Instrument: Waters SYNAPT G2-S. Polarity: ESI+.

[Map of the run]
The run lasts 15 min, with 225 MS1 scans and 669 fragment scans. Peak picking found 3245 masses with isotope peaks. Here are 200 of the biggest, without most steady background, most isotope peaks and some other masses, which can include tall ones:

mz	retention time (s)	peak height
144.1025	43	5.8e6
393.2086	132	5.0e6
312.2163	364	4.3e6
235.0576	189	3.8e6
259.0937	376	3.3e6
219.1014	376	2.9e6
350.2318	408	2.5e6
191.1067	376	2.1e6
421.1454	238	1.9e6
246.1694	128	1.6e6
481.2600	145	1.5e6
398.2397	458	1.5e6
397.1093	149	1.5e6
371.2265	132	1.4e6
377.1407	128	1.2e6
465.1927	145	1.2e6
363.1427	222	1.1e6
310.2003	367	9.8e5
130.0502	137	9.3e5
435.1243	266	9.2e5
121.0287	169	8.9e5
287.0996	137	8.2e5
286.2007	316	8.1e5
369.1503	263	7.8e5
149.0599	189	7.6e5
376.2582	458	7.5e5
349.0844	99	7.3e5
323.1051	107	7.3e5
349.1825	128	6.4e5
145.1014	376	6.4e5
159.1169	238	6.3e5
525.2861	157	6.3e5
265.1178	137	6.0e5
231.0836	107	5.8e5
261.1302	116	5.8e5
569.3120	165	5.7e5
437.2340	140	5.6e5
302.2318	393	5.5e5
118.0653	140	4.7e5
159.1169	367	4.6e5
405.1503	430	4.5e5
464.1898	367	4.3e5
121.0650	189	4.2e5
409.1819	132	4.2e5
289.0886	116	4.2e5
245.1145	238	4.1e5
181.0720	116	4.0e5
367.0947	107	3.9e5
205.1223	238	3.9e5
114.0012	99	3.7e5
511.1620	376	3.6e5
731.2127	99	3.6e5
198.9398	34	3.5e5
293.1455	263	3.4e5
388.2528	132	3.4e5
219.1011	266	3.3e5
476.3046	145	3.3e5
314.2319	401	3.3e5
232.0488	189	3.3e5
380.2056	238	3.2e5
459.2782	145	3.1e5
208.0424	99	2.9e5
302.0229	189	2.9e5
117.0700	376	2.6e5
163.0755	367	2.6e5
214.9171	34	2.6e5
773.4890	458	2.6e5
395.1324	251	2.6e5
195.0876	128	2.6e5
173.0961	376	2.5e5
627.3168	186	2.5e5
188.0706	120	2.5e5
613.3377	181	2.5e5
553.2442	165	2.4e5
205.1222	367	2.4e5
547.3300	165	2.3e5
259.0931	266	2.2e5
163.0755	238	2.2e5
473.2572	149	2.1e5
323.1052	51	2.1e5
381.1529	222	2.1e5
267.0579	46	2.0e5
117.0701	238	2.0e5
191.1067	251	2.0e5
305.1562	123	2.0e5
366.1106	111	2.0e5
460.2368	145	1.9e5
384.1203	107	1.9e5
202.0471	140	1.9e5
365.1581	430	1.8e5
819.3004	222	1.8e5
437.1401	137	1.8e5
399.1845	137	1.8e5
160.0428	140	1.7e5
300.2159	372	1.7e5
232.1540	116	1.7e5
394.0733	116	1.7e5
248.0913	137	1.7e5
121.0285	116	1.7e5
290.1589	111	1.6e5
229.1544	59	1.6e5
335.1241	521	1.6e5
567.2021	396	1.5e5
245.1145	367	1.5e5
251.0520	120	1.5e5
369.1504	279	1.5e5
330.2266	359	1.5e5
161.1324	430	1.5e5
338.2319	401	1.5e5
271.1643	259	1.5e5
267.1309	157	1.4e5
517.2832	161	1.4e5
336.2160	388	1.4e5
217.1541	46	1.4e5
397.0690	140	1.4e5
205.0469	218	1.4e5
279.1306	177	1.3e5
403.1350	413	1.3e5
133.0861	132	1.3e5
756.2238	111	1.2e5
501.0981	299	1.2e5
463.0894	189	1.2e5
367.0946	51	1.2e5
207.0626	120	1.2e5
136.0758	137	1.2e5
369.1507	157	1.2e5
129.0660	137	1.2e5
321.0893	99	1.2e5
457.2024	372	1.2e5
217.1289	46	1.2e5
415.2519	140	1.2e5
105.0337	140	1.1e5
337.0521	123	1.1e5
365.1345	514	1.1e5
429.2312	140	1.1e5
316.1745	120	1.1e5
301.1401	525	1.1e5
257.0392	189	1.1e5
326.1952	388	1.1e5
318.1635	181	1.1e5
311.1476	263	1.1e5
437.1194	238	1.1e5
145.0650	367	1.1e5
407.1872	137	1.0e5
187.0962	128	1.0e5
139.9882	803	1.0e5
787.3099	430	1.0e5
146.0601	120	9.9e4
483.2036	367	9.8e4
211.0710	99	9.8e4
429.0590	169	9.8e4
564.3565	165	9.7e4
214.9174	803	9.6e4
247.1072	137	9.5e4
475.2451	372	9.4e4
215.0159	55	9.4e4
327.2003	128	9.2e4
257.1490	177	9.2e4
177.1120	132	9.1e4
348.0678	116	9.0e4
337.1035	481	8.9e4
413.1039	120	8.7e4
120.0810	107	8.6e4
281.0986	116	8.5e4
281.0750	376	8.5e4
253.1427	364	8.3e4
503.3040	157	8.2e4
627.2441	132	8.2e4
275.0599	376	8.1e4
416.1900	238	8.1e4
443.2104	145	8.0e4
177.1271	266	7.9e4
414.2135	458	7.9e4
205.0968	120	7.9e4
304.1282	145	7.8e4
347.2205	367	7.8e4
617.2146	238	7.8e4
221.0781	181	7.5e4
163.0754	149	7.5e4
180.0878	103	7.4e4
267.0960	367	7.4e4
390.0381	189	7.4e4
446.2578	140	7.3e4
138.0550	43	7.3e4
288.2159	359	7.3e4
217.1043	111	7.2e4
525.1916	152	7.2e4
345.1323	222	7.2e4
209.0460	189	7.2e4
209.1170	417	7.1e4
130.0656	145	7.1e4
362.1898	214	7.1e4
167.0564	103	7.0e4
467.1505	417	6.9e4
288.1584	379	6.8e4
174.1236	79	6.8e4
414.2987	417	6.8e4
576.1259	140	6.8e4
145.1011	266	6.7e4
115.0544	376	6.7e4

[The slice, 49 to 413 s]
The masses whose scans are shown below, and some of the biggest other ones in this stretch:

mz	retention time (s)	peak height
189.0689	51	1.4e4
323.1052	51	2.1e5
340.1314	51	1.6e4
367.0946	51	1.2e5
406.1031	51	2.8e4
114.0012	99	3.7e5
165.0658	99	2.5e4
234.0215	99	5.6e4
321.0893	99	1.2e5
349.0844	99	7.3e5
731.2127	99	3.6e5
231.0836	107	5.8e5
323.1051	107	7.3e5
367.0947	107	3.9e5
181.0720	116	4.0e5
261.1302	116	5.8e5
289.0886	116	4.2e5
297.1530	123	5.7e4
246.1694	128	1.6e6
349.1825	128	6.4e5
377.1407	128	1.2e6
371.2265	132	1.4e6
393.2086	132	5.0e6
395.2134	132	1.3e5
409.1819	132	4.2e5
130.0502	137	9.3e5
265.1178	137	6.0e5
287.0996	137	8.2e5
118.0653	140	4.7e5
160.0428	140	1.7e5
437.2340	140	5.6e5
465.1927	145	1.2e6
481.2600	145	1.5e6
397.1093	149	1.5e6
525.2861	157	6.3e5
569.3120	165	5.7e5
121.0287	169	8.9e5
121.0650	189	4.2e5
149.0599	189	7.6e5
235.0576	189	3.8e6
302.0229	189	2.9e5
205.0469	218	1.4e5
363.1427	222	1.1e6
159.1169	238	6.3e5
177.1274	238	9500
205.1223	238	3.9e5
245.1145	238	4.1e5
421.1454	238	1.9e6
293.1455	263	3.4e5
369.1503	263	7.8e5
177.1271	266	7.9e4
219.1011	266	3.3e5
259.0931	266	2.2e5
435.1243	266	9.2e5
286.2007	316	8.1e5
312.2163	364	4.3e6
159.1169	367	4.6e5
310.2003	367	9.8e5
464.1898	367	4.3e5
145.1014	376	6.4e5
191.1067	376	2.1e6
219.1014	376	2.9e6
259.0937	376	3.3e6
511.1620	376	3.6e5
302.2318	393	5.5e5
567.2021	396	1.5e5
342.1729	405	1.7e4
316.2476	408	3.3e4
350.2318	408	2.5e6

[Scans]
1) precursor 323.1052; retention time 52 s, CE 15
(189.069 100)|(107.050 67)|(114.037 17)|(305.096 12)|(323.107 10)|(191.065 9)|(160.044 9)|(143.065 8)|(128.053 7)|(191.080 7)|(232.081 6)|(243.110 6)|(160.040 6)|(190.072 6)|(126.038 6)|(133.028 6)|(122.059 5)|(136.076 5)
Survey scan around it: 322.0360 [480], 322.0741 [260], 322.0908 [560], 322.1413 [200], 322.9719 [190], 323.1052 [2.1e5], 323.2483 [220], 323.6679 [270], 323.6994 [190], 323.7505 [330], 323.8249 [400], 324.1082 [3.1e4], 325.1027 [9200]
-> Ion C15H19N2O4S+, likely [M+H]+ of C15H18N2O4S; structure open.
Annotated peaks: 107.050 C7H7O+ | 114.037 C5H8NS+ | 122.059 C7H8NO+ | 126.038 C6H8NS+ | 128.053 C6H10NS+ | 133.028 C8H5O2+ | 136.076 C8H10NO+ | 160.040 C9H6NO2+ | 160.044 C6H10NO2S+ | 189.069 C7H13N2O2S+ | 191.065 C10H11N2S+ | 191.080 C10H11N2O2+ | 232.081 C13H14NOS+ loss of C2H5NO3 | 305.096 C15H17N2O3S+ loss of H2O | 323.107 C15H19N2O4S+ precursor

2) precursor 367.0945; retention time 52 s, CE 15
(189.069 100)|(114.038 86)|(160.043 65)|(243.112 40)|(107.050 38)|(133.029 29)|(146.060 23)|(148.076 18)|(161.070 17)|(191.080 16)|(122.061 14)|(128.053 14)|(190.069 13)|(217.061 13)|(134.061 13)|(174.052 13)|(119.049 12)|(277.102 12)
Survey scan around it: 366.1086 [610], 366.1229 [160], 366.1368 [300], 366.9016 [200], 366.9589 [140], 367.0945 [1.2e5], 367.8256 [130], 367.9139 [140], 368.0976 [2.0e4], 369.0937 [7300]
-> Ion C16H19N2O6S+, likely [M+H]+ of C16H18N2O6S; structure open.
Annotated peaks: 107.050 C7H7O+ | 114.038 C5H8NS+ | 119.049 C8H7O+ | 122.061 C7H8NO+ | 128.053 C6H10NS+ | 133.029 C8H5O2+ | 134.061 C8H8NO+ | 146.060 C9H8NO+ | 148.076 C9H10NO+ | 160.043 C6H10NO2S+ | 161.070 C9H9N2O+ | 190.069 C11H12NS+ | 191.080 C10H11N2O2+ | 217.061 C11H9N2O3+ | 243.112 C14H15N2O2+ | 277.102 C14H17N2O2S+ loss of C2H2O4

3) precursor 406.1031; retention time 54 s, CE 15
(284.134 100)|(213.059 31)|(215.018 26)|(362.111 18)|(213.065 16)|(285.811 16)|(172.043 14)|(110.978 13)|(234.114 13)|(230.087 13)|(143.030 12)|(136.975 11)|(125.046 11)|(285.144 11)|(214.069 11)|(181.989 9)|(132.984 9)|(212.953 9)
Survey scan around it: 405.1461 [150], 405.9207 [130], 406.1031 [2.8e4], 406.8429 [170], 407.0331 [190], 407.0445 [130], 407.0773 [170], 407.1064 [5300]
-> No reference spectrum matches. No formula scored well. Losses from the precursor: CO2 to 362.111.

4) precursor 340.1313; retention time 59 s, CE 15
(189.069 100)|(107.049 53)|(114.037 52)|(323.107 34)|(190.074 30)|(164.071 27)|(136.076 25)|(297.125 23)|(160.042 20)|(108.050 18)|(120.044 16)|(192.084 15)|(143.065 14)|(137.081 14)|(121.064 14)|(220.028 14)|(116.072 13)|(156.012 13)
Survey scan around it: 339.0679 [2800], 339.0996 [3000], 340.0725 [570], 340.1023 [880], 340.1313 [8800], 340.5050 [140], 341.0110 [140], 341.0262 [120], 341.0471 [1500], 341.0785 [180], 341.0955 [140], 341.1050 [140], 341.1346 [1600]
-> Comes out with scan 1, and the two masses fit one molecule, C15H18N2O4S, as [M+H]+ there and [M+NH4]+ here. Without that clue: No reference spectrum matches. Candidate ion formulas, none certain: C15H22N3O4S+, score 0.53. Under C15H22N3O4S+: peaks explained: 323.107 C15H19N2O4S+, 297.125 C14H21N2O3S+, 192.084 C11H14NS+, 189.069 C7H13N2O2S+, 164.071 C9H10NO2+, 160.042 C6H10NO2S+, 156.012 C6H6NO2S+, 143.065 C6H11N2S+, 137.081 C5H13O4+, 136.076 C8H10NO+, 120.044 C7H6NO+, 114.037 C5H8NS+, 107.049 C7H7O+. Losses from the precursor: NH3 to 323.107, HNCO to 297.125.

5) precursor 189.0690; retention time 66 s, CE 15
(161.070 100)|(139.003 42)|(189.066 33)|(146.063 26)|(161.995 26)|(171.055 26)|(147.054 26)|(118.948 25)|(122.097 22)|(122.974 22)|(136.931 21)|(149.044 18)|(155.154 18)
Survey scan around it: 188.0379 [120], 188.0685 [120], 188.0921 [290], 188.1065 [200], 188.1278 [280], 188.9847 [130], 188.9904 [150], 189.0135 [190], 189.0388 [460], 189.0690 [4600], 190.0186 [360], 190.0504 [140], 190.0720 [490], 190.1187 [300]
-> This mass peaks at the same time as that of scan 1, which has this ion among its fragments, so it may be a piece formed before the scan. Without that clue: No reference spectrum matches. No formula scored well. Losses from the precursor: HNCO to 146.063.

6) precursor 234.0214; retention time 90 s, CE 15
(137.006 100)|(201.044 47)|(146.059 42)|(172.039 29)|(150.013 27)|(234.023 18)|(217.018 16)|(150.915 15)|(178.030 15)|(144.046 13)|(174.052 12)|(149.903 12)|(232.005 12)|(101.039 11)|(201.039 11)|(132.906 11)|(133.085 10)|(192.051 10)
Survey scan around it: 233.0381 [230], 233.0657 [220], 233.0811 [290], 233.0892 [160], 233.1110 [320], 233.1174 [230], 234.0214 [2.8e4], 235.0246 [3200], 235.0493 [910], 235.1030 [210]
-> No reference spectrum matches. No formula scored well. By mass alone: 101.039 C8H5+.

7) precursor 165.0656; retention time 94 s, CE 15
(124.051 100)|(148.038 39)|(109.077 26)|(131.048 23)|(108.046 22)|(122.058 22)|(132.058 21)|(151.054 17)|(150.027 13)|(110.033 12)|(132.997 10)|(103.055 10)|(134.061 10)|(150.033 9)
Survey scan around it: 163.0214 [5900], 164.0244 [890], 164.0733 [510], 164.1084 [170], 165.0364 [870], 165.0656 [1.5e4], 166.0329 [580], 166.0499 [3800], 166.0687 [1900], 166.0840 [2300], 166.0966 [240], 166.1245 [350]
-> The ion is C8H9N2O2+.
Annotated peaks: 108.046 C6H6NO+ loss of C2H3NO | 109.077 C6H9N2+ loss of C2O2 | 148.038 C8H6NO2+ loss of NH3
Ranked candidates for C8H8N2O2 [M+H]+: 32% phthalamide, NC(=O)c1ccccc1C(N)=O | 3% 2,3-dihydro-1,3-benzoxazole-7-carboxamide, NC(=O)c1cccc2c1OCN2 | 65% other

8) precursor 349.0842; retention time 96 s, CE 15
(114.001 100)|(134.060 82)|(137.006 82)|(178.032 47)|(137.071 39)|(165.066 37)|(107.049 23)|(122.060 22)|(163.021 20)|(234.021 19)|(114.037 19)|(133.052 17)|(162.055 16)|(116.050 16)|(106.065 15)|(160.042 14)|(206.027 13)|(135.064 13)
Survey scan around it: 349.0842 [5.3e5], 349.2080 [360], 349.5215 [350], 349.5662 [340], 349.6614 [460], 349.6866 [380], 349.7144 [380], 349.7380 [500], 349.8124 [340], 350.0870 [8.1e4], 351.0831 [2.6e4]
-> Ion C16H17N2O5S+, likely [M+H]+ of C16H16N2O5S; structure open.
Annotated peaks: 106.065 C7H8N+ | 107.049 C7H7O+ | 114.001 C4H4NOS+ | 114.037 C5H8NS+ | 116.050 C8H6N+ | 122.060 C7H8NO+ | 134.060 C8H8NO+ | 137.006 C7H5OS+ | 137.071 C7H9N2O+ | 160.042 C6H10NO2S+ | 162.055 C9H8NO2+ | 163.021 C9H7OS+ | 165.066 C8H9N2O2+ | 178.032 C9H8NOS+ | 206.027 C10H8NO2S+ | 234.021 C11H8NO3S+

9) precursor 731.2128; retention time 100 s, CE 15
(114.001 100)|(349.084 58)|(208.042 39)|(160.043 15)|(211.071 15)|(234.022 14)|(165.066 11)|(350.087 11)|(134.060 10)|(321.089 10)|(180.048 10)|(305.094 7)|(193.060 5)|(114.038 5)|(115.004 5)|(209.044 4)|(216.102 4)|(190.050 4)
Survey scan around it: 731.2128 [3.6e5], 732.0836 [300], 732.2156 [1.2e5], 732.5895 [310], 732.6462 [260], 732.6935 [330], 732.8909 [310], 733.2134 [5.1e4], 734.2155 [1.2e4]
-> The ion is C32H39N6O10S2+. Likely class: Peptidomimetics.
Annotated peaks: 114.001 C4H4NOS+ | 114.038 C5H8NS+ | 134.060 C8H8NO+ | 160.043 C6H10NO2S+ | 165.066 C8H9N2O2+ | 180.048 C9H10NOS+ | 190.050 C10H8NO3+ | 193.060 C9H9N2O3+ | 208.042 C10H10NO2S+ | 216.102 C13H14NO2+

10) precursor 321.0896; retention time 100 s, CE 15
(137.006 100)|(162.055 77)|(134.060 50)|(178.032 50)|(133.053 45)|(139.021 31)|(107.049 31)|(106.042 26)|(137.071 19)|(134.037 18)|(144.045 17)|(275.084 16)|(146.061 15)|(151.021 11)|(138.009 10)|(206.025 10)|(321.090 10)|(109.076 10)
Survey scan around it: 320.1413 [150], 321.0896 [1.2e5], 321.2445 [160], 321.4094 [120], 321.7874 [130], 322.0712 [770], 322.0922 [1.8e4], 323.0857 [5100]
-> Best ion formula, uncertain: C15H17N2O4S+.
Annotated peaks: 107.049 C7H7O+ | 109.076 C6H9N2+ | 134.060 C8H8NO+ | 137.006 C7H5OS+ | 137.071 C7H9N2O+ | 139.021 C7H7OS+ | 144.045 C9H6NO+ | 146.061 C9H8NO+ | 151.021 C8H7OS+ | 162.055 C9H8NO2+ | 178.032 C9H8NOS+ | 275.084 C14H15N2O2S+ loss of CH2O2 | 321.090 C15H17N2O4S+ precursor
Ranked candidates for C15H16N2O4S [M+H]+: 15% 6beta-[(p-hydroxybenzylidene)amino]penicillanic acid, CC1(C)SC2C(N=Cc3ccc(O)cc3)C(=O)N2C1C(=O)O | 85% other

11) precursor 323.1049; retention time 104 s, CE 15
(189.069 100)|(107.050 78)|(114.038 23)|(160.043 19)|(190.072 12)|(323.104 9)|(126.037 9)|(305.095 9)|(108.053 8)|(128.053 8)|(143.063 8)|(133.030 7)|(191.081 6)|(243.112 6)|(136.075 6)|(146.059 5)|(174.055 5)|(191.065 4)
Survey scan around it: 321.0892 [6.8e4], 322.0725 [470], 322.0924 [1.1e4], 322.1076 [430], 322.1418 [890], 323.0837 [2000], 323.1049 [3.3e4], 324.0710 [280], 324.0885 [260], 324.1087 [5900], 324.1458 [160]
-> Ion C15H19N2O4S+, likely [M+H]+ of C15H18N2O4S; structure open.
Annotated peaks: 107.050 C7H7O+ | 114.038 C5H8NS+ | 126.037 C6H8NS+ | 128.053 C6H10NS+ | 136.075 C8H10NO+ | 143.063 C6H11N2S+ | 146.059 C9H8NO+ | 160.043 C6H10NO2S+ | 174.055 C10H8NO2+ | 189.069 C7H13N2O2S+ | 191.065 C10H11N2S+ | 191.081 C10H11N2O2+ | 243.112 C14H15N2O2+ loss of CH4O2S | 305.095 C15H17N2O3S+ loss of H2O | 323.104 C15H19N2O4S+ precursor

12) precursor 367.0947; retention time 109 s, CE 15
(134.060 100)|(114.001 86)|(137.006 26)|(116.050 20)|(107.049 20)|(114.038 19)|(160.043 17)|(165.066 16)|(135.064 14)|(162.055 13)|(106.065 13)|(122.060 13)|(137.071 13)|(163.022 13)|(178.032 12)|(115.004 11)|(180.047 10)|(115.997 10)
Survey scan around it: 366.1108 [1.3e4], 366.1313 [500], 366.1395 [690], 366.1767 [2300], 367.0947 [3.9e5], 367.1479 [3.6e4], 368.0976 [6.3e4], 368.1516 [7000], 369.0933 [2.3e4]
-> Ion C16H19N2O6S+, likely [M+H]+ of C16H18N2O6S; structure open. Likely class: Peptidomimetics.
Annotated peaks: 106.065 C7H8N+ | 107.049 C7H7O+ | 114.001 C4H4NOS+ | 114.038 C5H8NS+ | 115.997 C3H2NO4+ | 116.050 C8H6N+ | 122.060 C7H8NO+ | 134.060 C8H8NO+ | 137.006 C7H5OS+ | 137.071 C7H9N2O+ | 160.043 C6H10NO2S+ | 162.055 C9H8NO2+ | 163.022 C9H7OS+ | 165.066 C8H9N2O2+ | 178.032 C9H8NOS+ | 180.047 C9H10NOS+
Ranked candidates for C16H18N2O6S [M+H]+: 20% CC1(C)SC2C(NC(=O)C(O)c3ccc(O)cc3)C(=O)N2C1C(=O)O (in silico) | 80% other

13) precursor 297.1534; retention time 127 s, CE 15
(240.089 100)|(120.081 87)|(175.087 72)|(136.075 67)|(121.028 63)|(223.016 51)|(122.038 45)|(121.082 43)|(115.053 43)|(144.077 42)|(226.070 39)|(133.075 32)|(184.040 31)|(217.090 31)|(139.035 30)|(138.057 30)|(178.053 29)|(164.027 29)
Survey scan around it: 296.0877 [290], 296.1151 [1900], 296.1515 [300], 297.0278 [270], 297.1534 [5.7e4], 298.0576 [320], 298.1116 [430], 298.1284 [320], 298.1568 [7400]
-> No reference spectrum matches. No formula scored well.

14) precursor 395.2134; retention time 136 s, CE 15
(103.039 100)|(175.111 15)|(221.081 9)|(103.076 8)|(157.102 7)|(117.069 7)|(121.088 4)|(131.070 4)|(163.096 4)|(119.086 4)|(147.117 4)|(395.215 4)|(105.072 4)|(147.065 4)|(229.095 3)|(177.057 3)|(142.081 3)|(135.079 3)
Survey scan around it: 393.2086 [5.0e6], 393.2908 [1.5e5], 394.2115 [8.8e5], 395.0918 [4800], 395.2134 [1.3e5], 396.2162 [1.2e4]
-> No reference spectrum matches. Candidate ion formulas, none certain: C15H31N4O8+, score 0.10. By mass alone: 157.102 C12H13+, 103.039 C4H7O3+.

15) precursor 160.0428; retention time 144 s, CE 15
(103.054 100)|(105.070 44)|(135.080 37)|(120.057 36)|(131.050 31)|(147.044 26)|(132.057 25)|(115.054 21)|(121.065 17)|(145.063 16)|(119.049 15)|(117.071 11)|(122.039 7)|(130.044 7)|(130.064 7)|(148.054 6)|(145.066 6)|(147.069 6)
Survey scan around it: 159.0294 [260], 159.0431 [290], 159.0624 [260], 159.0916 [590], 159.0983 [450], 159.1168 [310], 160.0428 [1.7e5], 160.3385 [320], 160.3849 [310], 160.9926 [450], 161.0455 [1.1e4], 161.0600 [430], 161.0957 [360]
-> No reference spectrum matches. No formula scored well.

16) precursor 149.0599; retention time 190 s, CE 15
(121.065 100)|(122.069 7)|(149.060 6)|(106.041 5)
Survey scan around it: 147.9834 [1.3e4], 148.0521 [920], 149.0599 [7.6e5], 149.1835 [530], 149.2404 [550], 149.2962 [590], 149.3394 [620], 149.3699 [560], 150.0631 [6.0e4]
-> Best ion formula, uncertain: C9H9O2+.
Annotated peaks: 121.065 C8H9O+ loss of CO | 149.060 C9H9O2+ precursor

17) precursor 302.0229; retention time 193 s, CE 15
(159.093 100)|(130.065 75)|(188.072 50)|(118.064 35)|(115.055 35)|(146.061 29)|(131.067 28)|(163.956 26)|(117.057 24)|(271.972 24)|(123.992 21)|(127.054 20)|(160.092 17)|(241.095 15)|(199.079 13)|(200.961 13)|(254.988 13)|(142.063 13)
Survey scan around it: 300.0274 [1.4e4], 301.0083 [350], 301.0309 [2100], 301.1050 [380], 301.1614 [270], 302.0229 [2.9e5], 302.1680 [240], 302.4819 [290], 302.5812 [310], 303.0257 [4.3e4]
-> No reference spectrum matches. No formula scored well. By mass alone: 115.055 C9H7+.

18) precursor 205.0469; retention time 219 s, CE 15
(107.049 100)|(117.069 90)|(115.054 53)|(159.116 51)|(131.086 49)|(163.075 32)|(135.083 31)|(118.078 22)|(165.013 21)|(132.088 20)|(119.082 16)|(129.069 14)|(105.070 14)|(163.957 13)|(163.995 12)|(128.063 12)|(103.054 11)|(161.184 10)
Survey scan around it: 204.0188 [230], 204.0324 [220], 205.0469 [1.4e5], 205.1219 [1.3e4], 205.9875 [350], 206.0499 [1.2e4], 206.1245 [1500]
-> Best ion formula, uncertain: C9H10NaO4+. Much of the strong signal is not assigned to this ion.

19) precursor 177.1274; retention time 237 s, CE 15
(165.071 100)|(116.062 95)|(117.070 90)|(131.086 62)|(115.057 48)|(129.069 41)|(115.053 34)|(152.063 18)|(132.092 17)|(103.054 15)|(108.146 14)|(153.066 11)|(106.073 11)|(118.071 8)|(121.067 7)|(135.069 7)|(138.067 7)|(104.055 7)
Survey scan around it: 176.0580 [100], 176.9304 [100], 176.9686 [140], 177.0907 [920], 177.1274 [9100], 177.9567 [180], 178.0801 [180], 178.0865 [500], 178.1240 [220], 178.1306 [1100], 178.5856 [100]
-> Best ion formula, uncertain: C12H17O+.
Annotated peaks: 103.054 C8H7+ loss of C4H10O | 115.053 C9H7+ | 117.070 C9H9+ loss of C3H8O | 129.069 C10H9+ | 131.086 C10H11+ loss of C2H6O

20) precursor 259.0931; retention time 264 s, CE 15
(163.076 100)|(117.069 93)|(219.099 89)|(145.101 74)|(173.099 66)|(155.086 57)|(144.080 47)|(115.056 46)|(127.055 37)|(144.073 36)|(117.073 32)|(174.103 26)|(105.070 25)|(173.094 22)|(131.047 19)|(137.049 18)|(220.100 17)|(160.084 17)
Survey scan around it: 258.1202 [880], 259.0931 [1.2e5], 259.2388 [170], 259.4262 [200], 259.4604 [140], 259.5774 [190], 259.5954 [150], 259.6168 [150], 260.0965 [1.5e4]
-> The ion is C13H16NaO4+. Another ion of the same compound would help confirm this.
Annotated peaks: 105.070 C8H9+ | 115.056 C9H7+ | 127.055 C10H7+ | 131.047 C7H8NaO+ | 145.101 C11H13+ | 155.086 C12H11+ | 163.076 C10H11O2+ loss of C3H5NaO2 | 173.094 C10H14NaO+ loss of C3H2O3

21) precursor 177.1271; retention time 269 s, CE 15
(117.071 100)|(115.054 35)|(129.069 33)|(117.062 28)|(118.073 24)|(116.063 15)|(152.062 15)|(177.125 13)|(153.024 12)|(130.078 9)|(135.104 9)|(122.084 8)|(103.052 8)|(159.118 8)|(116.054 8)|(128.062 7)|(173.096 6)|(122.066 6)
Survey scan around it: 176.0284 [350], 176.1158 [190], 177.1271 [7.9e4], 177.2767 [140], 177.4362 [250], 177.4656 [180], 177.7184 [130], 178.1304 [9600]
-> The ion is C12H17O+.
Annotated peaks: 115.054 C9H7+ | 117.071 C9H9+ loss of C3H8O | 129.069 C10H9+ | 159.118 C12H15+ loss of H2O

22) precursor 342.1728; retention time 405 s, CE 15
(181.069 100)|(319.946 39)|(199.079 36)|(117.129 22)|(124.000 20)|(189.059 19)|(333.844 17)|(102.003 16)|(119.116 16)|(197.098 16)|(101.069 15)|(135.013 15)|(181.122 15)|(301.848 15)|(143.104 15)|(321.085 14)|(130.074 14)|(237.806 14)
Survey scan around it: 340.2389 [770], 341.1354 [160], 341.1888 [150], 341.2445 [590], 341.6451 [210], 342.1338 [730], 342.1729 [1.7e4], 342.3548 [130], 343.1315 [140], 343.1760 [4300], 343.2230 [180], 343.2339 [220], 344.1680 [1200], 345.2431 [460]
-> Best ion formula, uncertain: C17H28NO4S+. A better scan would help confirm this.

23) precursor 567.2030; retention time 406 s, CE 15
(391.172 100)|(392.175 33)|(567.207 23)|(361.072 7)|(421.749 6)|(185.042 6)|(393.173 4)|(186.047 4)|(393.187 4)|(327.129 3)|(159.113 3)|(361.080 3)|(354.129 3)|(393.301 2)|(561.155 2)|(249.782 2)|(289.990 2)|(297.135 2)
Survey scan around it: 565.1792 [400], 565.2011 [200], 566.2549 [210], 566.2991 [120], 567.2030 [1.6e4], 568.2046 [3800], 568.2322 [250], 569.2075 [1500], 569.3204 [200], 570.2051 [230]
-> Ion C25H36NaO13+, likely [M+Na]+ of C25H36O13; structure open. Another ion of the same compound would help confirm this.
Annotated peaks: 185.042 C6H10NaO5+ | 361.072 C12H18NaO11+ | 391.172 C19H28NaO7+ | 567.207 C25H36NaO13+ precursor

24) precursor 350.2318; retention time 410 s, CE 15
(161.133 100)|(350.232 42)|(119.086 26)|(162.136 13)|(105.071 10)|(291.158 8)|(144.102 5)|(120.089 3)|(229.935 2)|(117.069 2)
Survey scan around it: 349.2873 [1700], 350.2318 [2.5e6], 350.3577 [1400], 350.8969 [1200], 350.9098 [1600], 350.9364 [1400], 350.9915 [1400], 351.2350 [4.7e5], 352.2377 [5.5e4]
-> The ion is C20H32NO4+.
Annotated peaks: 105.071 C8H9+ | 119.086 C9H11+ | 144.102 C7H14NO2+ | 161.133 C12H17+ | 291.158 C17H23O4+ loss of C3H9N | 350.232 C20H32NO4+ precursor

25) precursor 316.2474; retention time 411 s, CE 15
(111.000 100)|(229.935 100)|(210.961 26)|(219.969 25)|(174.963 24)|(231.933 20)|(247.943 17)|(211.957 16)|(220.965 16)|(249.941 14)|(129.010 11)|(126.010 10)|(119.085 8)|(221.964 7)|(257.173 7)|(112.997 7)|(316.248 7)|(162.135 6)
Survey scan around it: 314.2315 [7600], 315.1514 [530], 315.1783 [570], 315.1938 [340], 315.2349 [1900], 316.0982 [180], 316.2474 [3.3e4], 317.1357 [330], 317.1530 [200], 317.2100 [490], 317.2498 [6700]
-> Best ion formula, uncertain: C17H34NO4+. Much of the strong signal is not assigned to this ion.

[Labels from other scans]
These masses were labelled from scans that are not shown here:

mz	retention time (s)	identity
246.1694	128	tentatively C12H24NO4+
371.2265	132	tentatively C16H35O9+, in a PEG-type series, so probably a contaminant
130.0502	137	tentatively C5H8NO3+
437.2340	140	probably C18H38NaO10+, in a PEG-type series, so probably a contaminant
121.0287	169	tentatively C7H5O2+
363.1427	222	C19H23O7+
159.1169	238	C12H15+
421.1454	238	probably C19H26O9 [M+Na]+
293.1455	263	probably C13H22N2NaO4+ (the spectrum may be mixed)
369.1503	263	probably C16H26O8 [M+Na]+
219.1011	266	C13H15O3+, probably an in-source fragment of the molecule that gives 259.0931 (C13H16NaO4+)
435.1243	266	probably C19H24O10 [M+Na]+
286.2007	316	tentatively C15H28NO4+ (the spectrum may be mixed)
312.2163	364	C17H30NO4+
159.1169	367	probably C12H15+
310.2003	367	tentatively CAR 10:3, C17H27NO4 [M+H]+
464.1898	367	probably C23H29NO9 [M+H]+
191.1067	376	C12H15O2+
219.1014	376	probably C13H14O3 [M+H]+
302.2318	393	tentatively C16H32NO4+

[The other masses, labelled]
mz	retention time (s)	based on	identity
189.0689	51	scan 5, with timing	probably an in-source fragment of the molecule that gives 323.1052 (C15H18N2O4S)
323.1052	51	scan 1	probably C15H18N2O4S [M+H]+
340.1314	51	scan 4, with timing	probably [M+NH4]+ of the molecule that gives 323.1052 (C15H18N2O4S)
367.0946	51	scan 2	probably C16H18N2O6S [M+H]+
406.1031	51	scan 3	not assigned
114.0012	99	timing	probably an in-source fragment of the molecule that gives 349.0844 (C16H16N2O5S)
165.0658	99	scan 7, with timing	C8H9N2O2+, probably an in-source fragment of the molecule that gives 349.0844 (C16H16N2O5S)
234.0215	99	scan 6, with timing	probably an in-source fragment of the molecule that gives 349.0844 (C16H16N2O5S)
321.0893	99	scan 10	tentatively C15H17N2O4S+
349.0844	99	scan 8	probably C16H16N2O5S [M+H]+
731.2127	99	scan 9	C32H39N6O10S2+
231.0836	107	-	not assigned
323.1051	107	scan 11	probably C15H18N2O4S [M+H]+
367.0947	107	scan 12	probably C16H18N2O6S [M+H]+
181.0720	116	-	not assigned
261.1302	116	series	likely a PEG-type polymer or detergent, one of a series with steps of C2H4O
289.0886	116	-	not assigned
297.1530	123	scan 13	not assigned
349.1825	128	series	likely a PEG-type polymer or detergent, one of a series with steps of C2H4O
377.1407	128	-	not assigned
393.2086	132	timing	probably [M+Na]+ of the molecule that gives 371.2265 (tentatively C16H34O9), in a PEG-type series, so probably a contaminant
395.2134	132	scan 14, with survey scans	probably an isotope peak of 393.2086
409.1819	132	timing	probably [M+K]+ of the molecule that gives 371.2265 (tentatively C16H34O9), in a PEG-type series, so probably a contaminant
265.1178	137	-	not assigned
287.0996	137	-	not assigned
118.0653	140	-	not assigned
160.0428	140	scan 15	not assigned
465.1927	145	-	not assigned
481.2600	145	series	likely a PEG-type polymer or detergent, one of a series with steps of C2H4O
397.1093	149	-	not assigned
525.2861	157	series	likely a PEG-type polymer or detergent, one of a series with steps of C2H4O
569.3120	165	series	likely a PEG-type polymer or detergent, one of a series with steps of C2H4O
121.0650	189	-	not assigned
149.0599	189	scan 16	tentatively C9H9O2+
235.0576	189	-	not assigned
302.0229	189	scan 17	not assigned
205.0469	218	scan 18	tentatively C9H10NaO4+ (the spectrum may be mixed)
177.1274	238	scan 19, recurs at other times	tentatively C12H17O+ (perhaps background, or a peak's tail)
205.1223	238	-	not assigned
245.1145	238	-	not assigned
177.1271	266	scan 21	C12H17O+
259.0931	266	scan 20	probably C13H16NaO4+
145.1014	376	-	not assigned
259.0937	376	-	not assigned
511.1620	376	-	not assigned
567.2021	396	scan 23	probably C25H36O13 [M+Na]+
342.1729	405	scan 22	tentatively C17H28NO4S+
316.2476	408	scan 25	tentatively C17H34NO4+ (the spectrum may be mixed)
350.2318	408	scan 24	C20H32NO4+

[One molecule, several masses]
- At 51 s, 3 masses probably come from one molecule, C15H18N2O4S: 323.1052 [M+H]+, 340.1314 [M+NH4]+ and 189.0689 fragment.
- At 99 s, 4 masses probably come from one molecule, C16H16N2O5S: 349.0844 [M+H]+, 114.0012 fragment, 165.0658 fragment and 234.0215 fragment.
- At 132 s, 3 masses probably come from one molecule, C16H34O9, in a PEG-type series, so probably a contaminant: 371.2265 [M+H]+, 393.2086 [M+Na]+ and 409.1819 [M+K]+.